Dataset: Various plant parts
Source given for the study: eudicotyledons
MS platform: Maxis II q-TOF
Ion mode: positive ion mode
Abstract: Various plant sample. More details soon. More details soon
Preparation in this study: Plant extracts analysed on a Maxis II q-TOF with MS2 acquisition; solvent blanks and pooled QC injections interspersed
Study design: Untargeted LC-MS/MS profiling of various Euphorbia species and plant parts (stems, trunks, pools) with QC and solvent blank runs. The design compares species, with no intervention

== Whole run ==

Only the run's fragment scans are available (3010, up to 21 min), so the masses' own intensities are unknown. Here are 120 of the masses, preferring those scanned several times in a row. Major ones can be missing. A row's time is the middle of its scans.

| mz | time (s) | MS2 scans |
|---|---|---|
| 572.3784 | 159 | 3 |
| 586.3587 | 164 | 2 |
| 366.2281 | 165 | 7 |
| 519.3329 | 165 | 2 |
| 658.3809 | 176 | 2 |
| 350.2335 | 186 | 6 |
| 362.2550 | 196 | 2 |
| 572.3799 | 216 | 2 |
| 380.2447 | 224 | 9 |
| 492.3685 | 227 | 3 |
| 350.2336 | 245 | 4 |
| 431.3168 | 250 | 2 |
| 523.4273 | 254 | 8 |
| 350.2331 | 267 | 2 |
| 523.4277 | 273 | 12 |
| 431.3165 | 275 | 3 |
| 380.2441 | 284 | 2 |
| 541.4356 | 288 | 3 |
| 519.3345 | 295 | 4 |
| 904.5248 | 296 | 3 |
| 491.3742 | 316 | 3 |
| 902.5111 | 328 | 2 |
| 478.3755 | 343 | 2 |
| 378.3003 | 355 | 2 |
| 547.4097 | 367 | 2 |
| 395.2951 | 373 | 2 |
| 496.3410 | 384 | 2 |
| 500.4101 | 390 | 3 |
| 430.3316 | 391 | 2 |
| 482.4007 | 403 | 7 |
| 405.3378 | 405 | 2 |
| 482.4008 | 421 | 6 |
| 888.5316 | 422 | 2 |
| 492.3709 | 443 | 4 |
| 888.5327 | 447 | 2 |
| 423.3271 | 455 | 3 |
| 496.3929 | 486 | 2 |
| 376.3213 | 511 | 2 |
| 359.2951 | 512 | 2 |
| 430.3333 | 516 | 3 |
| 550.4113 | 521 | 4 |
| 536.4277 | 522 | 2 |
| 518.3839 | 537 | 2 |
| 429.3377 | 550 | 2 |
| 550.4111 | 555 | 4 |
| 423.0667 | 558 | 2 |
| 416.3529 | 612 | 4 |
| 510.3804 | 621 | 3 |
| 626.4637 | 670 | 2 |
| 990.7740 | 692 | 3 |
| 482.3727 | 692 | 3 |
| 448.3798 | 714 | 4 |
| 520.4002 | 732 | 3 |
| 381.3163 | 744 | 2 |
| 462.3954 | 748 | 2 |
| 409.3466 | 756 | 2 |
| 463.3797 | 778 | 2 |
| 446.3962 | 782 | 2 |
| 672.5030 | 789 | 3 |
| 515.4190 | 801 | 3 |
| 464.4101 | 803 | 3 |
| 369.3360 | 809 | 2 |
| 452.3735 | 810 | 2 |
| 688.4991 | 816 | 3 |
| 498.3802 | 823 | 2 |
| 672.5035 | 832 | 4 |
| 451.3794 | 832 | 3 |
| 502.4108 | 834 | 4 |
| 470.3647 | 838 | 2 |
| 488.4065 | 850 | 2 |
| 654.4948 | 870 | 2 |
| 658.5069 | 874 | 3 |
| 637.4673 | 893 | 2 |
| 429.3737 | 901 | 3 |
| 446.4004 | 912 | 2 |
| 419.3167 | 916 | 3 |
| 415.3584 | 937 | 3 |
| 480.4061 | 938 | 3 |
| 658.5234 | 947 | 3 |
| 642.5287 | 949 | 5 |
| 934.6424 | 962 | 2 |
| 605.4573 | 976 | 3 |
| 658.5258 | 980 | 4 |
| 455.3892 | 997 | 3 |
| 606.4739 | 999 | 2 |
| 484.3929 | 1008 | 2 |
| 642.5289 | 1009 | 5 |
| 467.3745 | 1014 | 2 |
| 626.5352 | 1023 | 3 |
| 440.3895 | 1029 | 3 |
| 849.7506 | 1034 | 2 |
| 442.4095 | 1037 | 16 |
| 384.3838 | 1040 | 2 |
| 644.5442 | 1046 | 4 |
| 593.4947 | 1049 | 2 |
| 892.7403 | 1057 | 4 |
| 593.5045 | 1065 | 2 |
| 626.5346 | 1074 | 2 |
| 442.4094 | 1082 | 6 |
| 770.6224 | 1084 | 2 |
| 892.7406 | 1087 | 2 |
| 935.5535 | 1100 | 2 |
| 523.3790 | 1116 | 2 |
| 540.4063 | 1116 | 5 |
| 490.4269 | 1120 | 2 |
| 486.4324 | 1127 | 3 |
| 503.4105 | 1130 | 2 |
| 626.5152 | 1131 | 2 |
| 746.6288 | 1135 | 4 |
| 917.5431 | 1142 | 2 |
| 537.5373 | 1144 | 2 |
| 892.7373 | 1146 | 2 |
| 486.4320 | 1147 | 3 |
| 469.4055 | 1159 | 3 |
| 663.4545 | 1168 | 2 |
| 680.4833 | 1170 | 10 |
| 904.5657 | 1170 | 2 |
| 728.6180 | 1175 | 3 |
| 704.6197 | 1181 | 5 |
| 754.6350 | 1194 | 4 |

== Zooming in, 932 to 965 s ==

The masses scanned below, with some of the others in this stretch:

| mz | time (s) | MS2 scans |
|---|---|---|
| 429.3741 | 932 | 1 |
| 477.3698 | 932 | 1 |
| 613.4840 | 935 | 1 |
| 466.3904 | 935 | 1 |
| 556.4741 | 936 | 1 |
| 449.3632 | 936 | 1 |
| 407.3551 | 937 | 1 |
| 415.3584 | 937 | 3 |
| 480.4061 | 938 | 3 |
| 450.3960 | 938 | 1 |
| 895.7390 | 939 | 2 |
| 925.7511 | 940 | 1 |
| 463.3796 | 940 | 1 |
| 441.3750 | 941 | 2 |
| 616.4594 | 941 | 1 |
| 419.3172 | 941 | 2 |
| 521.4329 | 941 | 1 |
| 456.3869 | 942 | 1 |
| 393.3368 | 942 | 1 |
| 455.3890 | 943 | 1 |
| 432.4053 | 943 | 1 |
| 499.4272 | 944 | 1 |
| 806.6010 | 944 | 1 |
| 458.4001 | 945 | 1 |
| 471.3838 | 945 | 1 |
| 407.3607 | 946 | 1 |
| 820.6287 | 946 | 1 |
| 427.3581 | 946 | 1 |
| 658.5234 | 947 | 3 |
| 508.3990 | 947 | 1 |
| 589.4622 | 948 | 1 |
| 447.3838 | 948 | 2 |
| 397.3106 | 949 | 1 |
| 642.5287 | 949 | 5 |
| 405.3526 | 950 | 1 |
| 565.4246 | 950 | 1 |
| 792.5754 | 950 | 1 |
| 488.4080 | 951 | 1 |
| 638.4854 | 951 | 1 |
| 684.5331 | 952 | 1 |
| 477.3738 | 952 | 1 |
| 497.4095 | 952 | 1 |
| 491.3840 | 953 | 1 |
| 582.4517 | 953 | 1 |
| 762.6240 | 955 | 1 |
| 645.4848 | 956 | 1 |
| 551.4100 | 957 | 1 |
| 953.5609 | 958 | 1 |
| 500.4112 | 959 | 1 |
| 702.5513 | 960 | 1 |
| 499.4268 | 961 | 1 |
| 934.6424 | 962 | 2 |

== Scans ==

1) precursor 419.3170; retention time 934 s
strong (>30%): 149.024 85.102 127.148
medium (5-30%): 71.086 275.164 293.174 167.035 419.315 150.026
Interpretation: [M+H]+ of C26H42O4; a weak lead is Diisononyl phthalate, CC(C)CCCCCCOC(=O)c1ccccc1C(=O)OCCCCCCC(C)C or something close to it. Class: Benzene and substituted derivatives.
Peaks: 419.315 C26H43O4+ (precursor); 293.174 C17H25O4+ loss of C9H18; 275.164 C17H23O3+ loss of C9H20O; 167.035 C8H7O4+; 149.024 C8H5O3+; 127.148 C9H19+; 85.102 C6H13+; 71.086 C5H11+

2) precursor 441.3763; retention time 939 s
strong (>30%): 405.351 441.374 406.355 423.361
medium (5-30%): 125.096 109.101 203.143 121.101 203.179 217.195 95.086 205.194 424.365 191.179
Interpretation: Fragments with one fitting formula: 125.096 C8H13O+, 109.101 C8H13+, 95.086 C7H11+. Formula: undetermined. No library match.

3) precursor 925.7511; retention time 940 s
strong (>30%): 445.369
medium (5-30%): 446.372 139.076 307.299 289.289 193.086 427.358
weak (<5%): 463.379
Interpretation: Ion formula C58H101O8+; adduct and structure open.
Peaks: 463.379 C29H51O4+; 445.369 C29H49O3+; 427.358 C29H47O2+; 307.299 C21H39O+; 289.289 C21H37+; 193.086 C11H13O3+; 139.076 C8H11O2+

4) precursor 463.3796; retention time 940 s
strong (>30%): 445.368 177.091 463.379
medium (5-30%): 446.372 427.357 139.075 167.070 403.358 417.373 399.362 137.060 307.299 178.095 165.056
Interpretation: Ion C29H51O4+, likely [M+H]+ of C29H50O4; structure open.
Peaks: 463.379 C29H51O4+ (precursor); 445.368 C29H49O3+ loss of H2O; 427.357 C29H47O2+ loss of 2 H2O; 417.373 C28H49O2+ loss of CH2O2; 403.358 C27H47O2+ loss of C2H4O2; 399.362 C28H47O+ loss of CH2O2 + H2O; 307.299 C21H39O+ loss of C8H12O3; 177.091 C11H13O2+; 167.070 C9H11O3+; 165.056 C9H9O3+; 139.075 C8H11O2+; 137.060 C8H9O2+
Chance of each structure for C29H50O4 [M+H]+: 0.12 CC1=C(C)C(=O)C2(CCC(C)(O)CCCC(C)CCCC(C)CCCC(C)C)OC2(C)C1=O; 0.11 Alpha-Tocospiro A, CC(=O)C1(O)C(C)=C(C)C(=O)C12CCC(C)(CCCC(C)CCCC(C)CCCC(C)C)O2; 0.11 CC1=C(CCC(C)(O)CCCC(C)CCCC(C)CCCC(C)C)C(=O)C2(C)OC2(C)C1=O; 0.05 CC(=O)C12OC(C)(CCCC(C)CCCC(C)CCCC(C)C)CCC1(O)C(=O)C(C)=C2C; 0.03 CC1=C2CCC(C)(CCCC(C)CCCC(C)CCCC(C)C)OC23OC3(C)C(C)(O)C1=O; 0.58 not listed

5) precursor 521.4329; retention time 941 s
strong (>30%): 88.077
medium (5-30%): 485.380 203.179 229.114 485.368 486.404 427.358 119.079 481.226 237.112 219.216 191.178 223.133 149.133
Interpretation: Best ion formula, uncertain: C31H57N2O4+. This ion alone may not settle the call.

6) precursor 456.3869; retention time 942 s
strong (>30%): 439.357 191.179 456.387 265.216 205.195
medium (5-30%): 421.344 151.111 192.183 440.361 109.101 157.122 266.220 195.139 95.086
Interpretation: Fragments with one fitting formula: 109.101 C8H13+, 95.086 C7H11+. Formula: undetermined. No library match.

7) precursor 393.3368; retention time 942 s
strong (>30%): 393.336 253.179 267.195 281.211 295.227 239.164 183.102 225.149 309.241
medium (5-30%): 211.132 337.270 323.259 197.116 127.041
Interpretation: Ion formula C25H45O3+; adduct and structure open.
Peaks: 393.336 C25H45O3+ (precursor); 323.259 C20H35O3+ loss of C5H10; 295.227 C18H31O3+ loss of C7H14; 281.211 C17H29O3+ loss of C8H16; 267.195 C16H27O3+ loss of C9H18; 253.179 C15H25O3+ loss of C10H20; 239.164 C14H23O3+ loss of C11H22; 225.149 C13H21O3+ loss of C12H24; 211.132 C12H19O3+ loss of C13H26; 197.116 C11H17O3+ loss of C14H28; 183.102 C10H15O3+

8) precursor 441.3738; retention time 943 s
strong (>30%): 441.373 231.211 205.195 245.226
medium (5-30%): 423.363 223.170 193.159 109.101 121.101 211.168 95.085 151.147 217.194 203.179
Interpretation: Ion formula C30H49O2+; adduct and structure open.
Peaks: 441.373 C30H49O2+ (precursor); 423.363 C30H47O+ loss of H2O; 245.226 C18H29+ loss of C12H20O2; 231.211 C17H27+; 223.170 C14H23O2+; 217.194 C16H25+; 211.168 C13H23O2+; 205.195 C15H25+; 203.179 C15H23+; 193.159 C13H21O+; 151.147 C11H19+; 109.101 C8H13+; 95.085 C7H11+

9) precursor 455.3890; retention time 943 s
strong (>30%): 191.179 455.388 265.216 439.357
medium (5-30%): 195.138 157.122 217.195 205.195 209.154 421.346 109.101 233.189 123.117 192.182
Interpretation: Ion formula C31H51O2+; adduct and structure open.
Peaks: 455.388 C31H51O2+ (precursor); 439.357 C30H47O2+ loss of CH4; 421.346 C30H45O+; 265.216 C17H29O2+ loss of C14H22; 233.189 C16H25O+; 217.195 C16H25+; 209.154 C13H21O2+; 205.195 C15H25+; 195.138 C12H19O2+; 191.179 C14H23+; 157.122 C9H17O2+; 109.101 C8H13+

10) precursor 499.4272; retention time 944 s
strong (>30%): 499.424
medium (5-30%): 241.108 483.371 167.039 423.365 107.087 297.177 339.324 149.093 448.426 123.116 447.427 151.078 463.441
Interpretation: Formula: undetermined. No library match.

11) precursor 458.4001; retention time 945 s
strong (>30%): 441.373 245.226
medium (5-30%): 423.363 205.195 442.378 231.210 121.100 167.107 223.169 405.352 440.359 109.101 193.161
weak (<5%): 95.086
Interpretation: Ion formula C30H52NO2+; adduct and structure open.
Peaks: 441.373 C30H49O2+ loss of NH3; 423.363 C30H47O+ loss of H2O + NH3; 405.352 C30H45+ loss of 2 H2O + NH3; 245.226 C18H29+; 231.210 C17H27+; 223.169 C14H23O2+; 205.195 C15H25+; 167.107 C10H15O2+; 109.101 C8H13+; 95.086 C7H11+

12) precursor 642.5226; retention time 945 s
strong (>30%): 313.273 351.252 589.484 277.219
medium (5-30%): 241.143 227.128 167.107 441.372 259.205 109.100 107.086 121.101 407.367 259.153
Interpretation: Fragments with one fitting formula: 167.107 C10H15O2+. Formula: undetermined. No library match.

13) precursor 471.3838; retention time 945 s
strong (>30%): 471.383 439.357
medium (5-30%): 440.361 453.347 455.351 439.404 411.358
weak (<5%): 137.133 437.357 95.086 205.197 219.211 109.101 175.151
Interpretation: Ion C31H51O3+, likely [M+H]+ of C31H50O3; structure open.
Peaks: 471.383 C31H51O3+ (precursor); 455.351 C30H47O3+ loss of CH4; 439.357 C30H47O2+ loss of CH4O; 219.211 C16H27+; 137.133 C10H17+; 109.101 C8H13+; 95.086 C7H11+

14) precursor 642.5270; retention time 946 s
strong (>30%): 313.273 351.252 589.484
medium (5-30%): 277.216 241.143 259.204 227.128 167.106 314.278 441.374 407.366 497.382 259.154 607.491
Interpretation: Ion C37H72NO7+, likely [M+NH4]+ of C37H68O7; structure open. This scan alone may not settle the call.
Peaks: 607.491 C37H67O6+ loss of H2O + NH3; 589.484 C37H65O5+ loss of 2 H2O + NH3; 497.382 C29H53O6+ loss of C8H19NO; 351.252 C21H35O4+; 313.273 C19H37O3+; 277.216 C18H29O2+; 259.154 C13H23O5+; 241.143 C13H21O4+; 227.128 C12H19O4+; 167.106 C10H15O2+

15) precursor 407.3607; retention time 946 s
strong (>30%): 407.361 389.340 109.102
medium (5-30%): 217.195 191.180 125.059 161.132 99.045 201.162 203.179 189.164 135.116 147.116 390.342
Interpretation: Fragments with one fitting formula: 109.102 C8H13+. Formula: undetermined. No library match.

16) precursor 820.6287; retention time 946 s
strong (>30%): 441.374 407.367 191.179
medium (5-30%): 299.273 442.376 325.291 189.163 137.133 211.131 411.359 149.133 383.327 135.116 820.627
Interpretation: Fragments with one fitting formula: 137.133 C10H17+. Formula: undetermined. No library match.

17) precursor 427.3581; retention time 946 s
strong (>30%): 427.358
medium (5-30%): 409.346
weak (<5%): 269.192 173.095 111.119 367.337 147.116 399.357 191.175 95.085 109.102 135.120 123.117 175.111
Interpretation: Ion formula C29H47O2+; adduct and structure open.
Peaks: 427.358 C29H47O2+ (precursor); 409.346 C29H45O+ loss of H2O; 367.337 C27H43+ loss of C2H4O2; 175.111 C12H15O+; 173.095 C12H13O+; 95.085 C7H11+
Chance of each structure for C29H46O2 [M+H]+: 0.15 CC(C)=CCCC(C)C1CCC2C3=C(CCC21C)C1(C)CCC(O)C(C)(C=O)C1CC3; 0.07 CC(C)=CCCC(C)C1CCC2C3CC=C4C(C)(C)C(=O)C(O)CC4(C)C3CCC12C; 0.78 not listed

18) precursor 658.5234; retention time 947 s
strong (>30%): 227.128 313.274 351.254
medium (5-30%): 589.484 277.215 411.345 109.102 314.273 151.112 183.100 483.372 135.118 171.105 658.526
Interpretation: Best ion formula, uncertain: C37H72NO8+. This scan alone may not settle the call.
Peaks: 658.526 C37H72NO8+ (precursor); 411.345 C25H47O4+; 351.254 C21H35O4+; 313.274 C19H37O3+; 227.128 C12H19O4+; 151.112 C10H15O+; 109.102 C8H13+

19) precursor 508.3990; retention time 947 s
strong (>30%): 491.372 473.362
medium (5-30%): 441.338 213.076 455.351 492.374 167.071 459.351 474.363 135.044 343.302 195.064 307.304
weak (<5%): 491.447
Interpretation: Ion C30H54NO5+, likely [M+NH4]+ of C30H50O5; structure open.
Peaks: 491.372 C30H51O5+ loss of NH3; 473.362 C30H49O4+ loss of H2O + NH3; 455.351 C30H47O3+ loss of 2 H2O + NH3; 441.338 C29H45O3+; 213.076 C10H13O5+; 167.071 C9H11O3+; 135.044 C8H7O2+

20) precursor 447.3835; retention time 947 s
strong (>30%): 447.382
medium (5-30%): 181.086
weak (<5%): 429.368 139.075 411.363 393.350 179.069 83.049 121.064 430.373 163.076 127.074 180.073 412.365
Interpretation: Ion C29H51O3+, likely [M+H]+ of C29H50O3; structure open.
Peaks: 447.382 C29H51O3+ (precursor); 411.363 C29H47O+ loss of 2 H2O; 393.350 C29H45+ loss of 3 H2O; 181.086 C10H13O3+; 163.076 C10H11O2+; 139.075 C8H11O2+; 121.064 C8H9O+; 83.049 C5H7O+
Chance of each structure for C29H50O3 [M+H]+: 0.08 Cc1c(O)c(C)c2c(c1CO)OC(C)(CCCC(C)CCCC(C)CCCC(C)C)CC2; 0.05 CC1=C(C)C2=C(CCC(C)(CCCC(C)CCCC(C)CCCC(C)C)O2)C(C)(O)C1=O; 0.87 not listed

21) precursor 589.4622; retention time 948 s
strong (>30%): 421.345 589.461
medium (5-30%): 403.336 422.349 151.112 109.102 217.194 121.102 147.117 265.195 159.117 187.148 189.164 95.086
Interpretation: Ion formula C40H61O3+; adduct and structure open.
Peaks: 589.461 C40H61O3+ (precursor); 421.345 C30H45O+ loss of C10H16O2; 403.336 C30H43+ loss of C10H18O3; 265.195 C20H25+; 217.194 C16H25+; 189.164 C14H21+; 187.148 C14H19+; 159.117 C12H15+; 151.112 C10H15O+; 109.102 C8H13+; 95.086 C7H11+

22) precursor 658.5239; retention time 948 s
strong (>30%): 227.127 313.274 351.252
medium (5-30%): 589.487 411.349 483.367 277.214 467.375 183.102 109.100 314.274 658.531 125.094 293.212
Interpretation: Best ion formula, uncertain: C37H72NO8+. This scan alone may not settle the call.
Peaks: 658.531 C37H72NO8+ (precursor); 483.367 C28H51O6+ loss of C9H21NO2; 467.375 C28H51O5+ loss of C9H21NO3; 411.349 C25H47O4+; 351.252 C21H35O4+; 313.274 C19H37O3+; 293.212 C18H29O3+; 227.127 C12H19O4+; 183.102 C10H15O3+

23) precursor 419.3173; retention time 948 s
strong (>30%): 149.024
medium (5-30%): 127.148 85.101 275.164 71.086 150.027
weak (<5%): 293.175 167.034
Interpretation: [M+H]+ of C26H42O4; a weak lead is Diisononyl phthalate, CC(C)CCCCCCOC(=O)c1ccccc1C(=O)OCCCCCCC(C)C or something close to it. Class: Benzene and substituted derivatives.
Peaks: 293.175 C17H25O4+ loss of C9H18; 275.164 C17H23O3+ loss of C9H20O; 149.024 C8H5O3+; 127.148 C9H19+; 85.101 C6H13+; 71.086 C5H11+

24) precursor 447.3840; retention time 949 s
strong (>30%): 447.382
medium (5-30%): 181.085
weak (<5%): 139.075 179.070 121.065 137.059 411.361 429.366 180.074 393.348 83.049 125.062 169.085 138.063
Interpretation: Ion C29H51O3+, likely [M+H]+ of C29H50O3; structure open.
Peaks: 447.382 C29H51O3+ (precursor); 411.361 C29H47O+ loss of 2 H2O; 181.085 C10H13O3+; 179.070 C10H11O3+; 169.085 C9H13O3+; 139.075 C8H11O2+; 137.059 C8H9O2+; 121.065 C8H9O+; 83.049 C5H7O+
Chance of each structure for C29H50O3 [M+H]+: 0.08 Cc1c(O)c(C)c2c(c1CO)OC(C)(CCCC(C)CCCC(C)CCCC(C)C)CC2; 0.05 CC1=C(C)C2=C(CCC(C)(CCCC(C)CCCC(C)CCCC(C)C)O2)C(C)(O)C1=O; 0.87 not listed

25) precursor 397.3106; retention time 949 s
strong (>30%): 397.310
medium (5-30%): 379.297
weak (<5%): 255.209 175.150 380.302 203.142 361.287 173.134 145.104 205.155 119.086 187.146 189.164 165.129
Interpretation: Candidate ion formulas, none certain: C27H41O2+ 0.94. Under C27H41O2+: assigned product ions: 379.297 C27H39O+, 361.287 C27H37+, 189.164 C14H21+, 119.086 C9H11+. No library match.

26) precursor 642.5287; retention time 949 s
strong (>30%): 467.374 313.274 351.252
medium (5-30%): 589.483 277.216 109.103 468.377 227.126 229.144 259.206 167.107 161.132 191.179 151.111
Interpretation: Ion C37H72NO7+, likely [M+NH4]+ of C37H68O7; structure open.
Peaks: 589.483 C37H65O5+ loss of 2 H2O + NH3; 467.374 C28H51O5+ loss of C9H21NO2; 351.252 C21H35O4+; 313.274 C19H37O3+; 277.216 C18H29O2+; 259.206 C18H27O+; 229.144 C12H21O4+; 191.179 C14H23+; 167.107 C10H15O2+

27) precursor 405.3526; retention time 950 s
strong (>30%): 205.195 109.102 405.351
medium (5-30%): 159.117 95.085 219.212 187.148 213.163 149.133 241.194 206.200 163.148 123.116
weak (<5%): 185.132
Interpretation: Best ion formula, uncertain: C30H45+.
Peaks: 405.351 C30H45+ (precursor); 241.194 C18H25+ loss of C12H20; 213.163 C16H21+ loss of C14H24; 205.195 C15H25+; 187.148 C14H19+; 185.132 C14H17+; 159.117 C12H15+; 109.102 C8H13+; 95.085 C7H11+

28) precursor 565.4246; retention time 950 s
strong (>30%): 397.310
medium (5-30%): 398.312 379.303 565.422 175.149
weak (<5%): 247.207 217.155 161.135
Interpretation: Best ion formula, uncertain: C37H57O4+. This ion alone may not settle the call.
Peaks: 565.422 C37H57O4+ (precursor); 397.310 C27H41O2+ loss of C10H16O2

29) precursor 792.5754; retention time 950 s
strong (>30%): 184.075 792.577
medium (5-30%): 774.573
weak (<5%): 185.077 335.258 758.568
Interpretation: Likely the lipid PC 34:1;O2 (C42H82NO10P, [M+H]+).
Peaks: 792.577 C42H83NO10P+ (precursor); 184.075 C12H10NO+

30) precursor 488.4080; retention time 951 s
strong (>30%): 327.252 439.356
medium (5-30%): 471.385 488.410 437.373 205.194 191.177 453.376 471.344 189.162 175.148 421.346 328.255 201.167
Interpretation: Best ion formula, uncertain: C31H54NO3+. This scan alone may not settle the call. Much of the strong signal is not assigned to this ion.

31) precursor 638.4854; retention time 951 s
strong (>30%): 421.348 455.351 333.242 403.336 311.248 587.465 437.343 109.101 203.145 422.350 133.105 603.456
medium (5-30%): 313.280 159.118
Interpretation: Fragments with one fitting formula: 109.101 C8H13+. Formula: undetermined. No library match.

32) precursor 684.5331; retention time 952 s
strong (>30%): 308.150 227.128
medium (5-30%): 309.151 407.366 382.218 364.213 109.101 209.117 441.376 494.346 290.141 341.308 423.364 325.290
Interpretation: Best ion formula, uncertain: C39H75NO6P+.

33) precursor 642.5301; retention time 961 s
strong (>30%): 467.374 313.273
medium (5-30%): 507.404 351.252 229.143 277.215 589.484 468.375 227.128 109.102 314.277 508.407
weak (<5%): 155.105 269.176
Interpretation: Ion C37H72NO7+, likely [M+NH4]+ of C37H68O7; structure open.
Peaks: 589.484 C37H65O5+ loss of 2 H2O + NH3; 467.374 C28H51O5+ loss of C9H21NO2; 351.252 C21H35O4+; 313.273 C19H37O3+; 277.215 C18H29O2+; 269.176 C15H25O4+; 229.143 C12H21O4+; 227.128 C12H19O4+; 109.102 C8H13+

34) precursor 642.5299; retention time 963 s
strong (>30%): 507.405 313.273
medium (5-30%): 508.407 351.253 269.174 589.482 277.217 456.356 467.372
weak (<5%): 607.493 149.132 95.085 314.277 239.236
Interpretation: Ion C37H72NO7+, likely [M+NH4]+ of C37H68O7; structure open.

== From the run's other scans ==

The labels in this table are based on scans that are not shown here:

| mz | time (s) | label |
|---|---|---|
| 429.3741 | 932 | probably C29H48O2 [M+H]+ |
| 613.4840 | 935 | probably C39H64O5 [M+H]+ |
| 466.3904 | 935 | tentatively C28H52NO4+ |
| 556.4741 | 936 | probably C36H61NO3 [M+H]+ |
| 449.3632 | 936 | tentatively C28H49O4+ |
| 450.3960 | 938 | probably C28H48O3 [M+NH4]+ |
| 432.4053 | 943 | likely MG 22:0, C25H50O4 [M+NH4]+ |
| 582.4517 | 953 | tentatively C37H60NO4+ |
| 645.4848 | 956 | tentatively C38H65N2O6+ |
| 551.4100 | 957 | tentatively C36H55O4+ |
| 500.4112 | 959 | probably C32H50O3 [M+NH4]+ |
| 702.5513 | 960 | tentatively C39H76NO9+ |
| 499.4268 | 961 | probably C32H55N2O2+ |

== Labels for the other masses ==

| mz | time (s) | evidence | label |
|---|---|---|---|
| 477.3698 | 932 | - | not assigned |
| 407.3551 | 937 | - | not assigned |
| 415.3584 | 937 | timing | probably [M+H-H2O]+ of the molecule that gives 450.3960 (C28H48O3) |
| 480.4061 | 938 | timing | probably [M+NH4]+ of the molecule that gives 463.3796 (C29H50O4) |
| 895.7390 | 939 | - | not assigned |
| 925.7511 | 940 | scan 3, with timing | probably [2M+H]+ of the molecule that gives 463.3796 (C29H50O4) |
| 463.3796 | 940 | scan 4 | probably C29H50O4 [M+H]+ |
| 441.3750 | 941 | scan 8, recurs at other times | C30H49O2+ (perhaps background, or a peak's tail) |
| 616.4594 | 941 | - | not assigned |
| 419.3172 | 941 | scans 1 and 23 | tentatively Diisononyl phthalate or an isomer, C26H42O4 [M+H]+, usually a lab contaminant |
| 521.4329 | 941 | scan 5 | tentatively C31H57N2O4+ |
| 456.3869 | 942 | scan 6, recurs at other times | not assigned (perhaps background, or a peak's tail) |
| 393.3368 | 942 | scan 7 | C25H45O3+ |
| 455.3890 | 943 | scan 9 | C31H51O2+ |
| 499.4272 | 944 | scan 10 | not assigned |
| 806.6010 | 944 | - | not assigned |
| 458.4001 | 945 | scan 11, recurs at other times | C30H52NO2+ (perhaps background, or a peak's tail) |
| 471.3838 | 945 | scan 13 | probably C31H50O3 [M+H]+ |
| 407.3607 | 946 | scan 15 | not assigned |
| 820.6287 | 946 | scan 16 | not assigned |
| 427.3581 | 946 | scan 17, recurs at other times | C29H47O2+ (perhaps background, or a peak's tail) |
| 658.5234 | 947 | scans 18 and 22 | tentatively C37H72NO8+ |
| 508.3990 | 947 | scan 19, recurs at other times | probably C30H50O5 [M+NH4]+ (perhaps background, or a peak's tail) |
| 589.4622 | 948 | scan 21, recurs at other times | C40H61O3+ (perhaps background, or a peak's tail) |
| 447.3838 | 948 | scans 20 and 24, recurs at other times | probably C29H50O3 [M+H]+ (perhaps background, or a peak's tail) |
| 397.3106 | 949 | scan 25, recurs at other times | not assigned (perhaps background, or a peak's tail) |
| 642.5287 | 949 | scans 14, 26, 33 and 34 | probably C37H68O7 [M+NH4]+ |
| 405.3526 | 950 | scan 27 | tentatively C30H45+ |
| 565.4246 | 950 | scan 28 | tentatively C37H57O4+ |
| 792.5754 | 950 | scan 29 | likely PC 34:1;O2, C42H82NO10P [M+H]+ |
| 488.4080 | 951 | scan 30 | tentatively C31H54NO3+ (the spectrum may be mixed) |
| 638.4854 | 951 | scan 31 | not assigned |
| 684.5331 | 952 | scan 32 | tentatively C39H75NO6P+ |
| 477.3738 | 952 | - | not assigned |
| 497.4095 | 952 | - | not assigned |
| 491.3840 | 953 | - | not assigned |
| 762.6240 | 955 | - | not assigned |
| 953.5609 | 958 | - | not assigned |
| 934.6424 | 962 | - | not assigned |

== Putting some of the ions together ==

- At 938 s, 2 masses probably come from one molecule, C28H48O3: 450.3960 [M+NH4]+ and 415.3584 [M+H-H2O]+.
- At 940 s, 3 masses probably come from one molecule, C29H50O4: 463.3796 [M+H]+, 480.4061 [M+NH4]+ and 925.7511 [2M+H]+.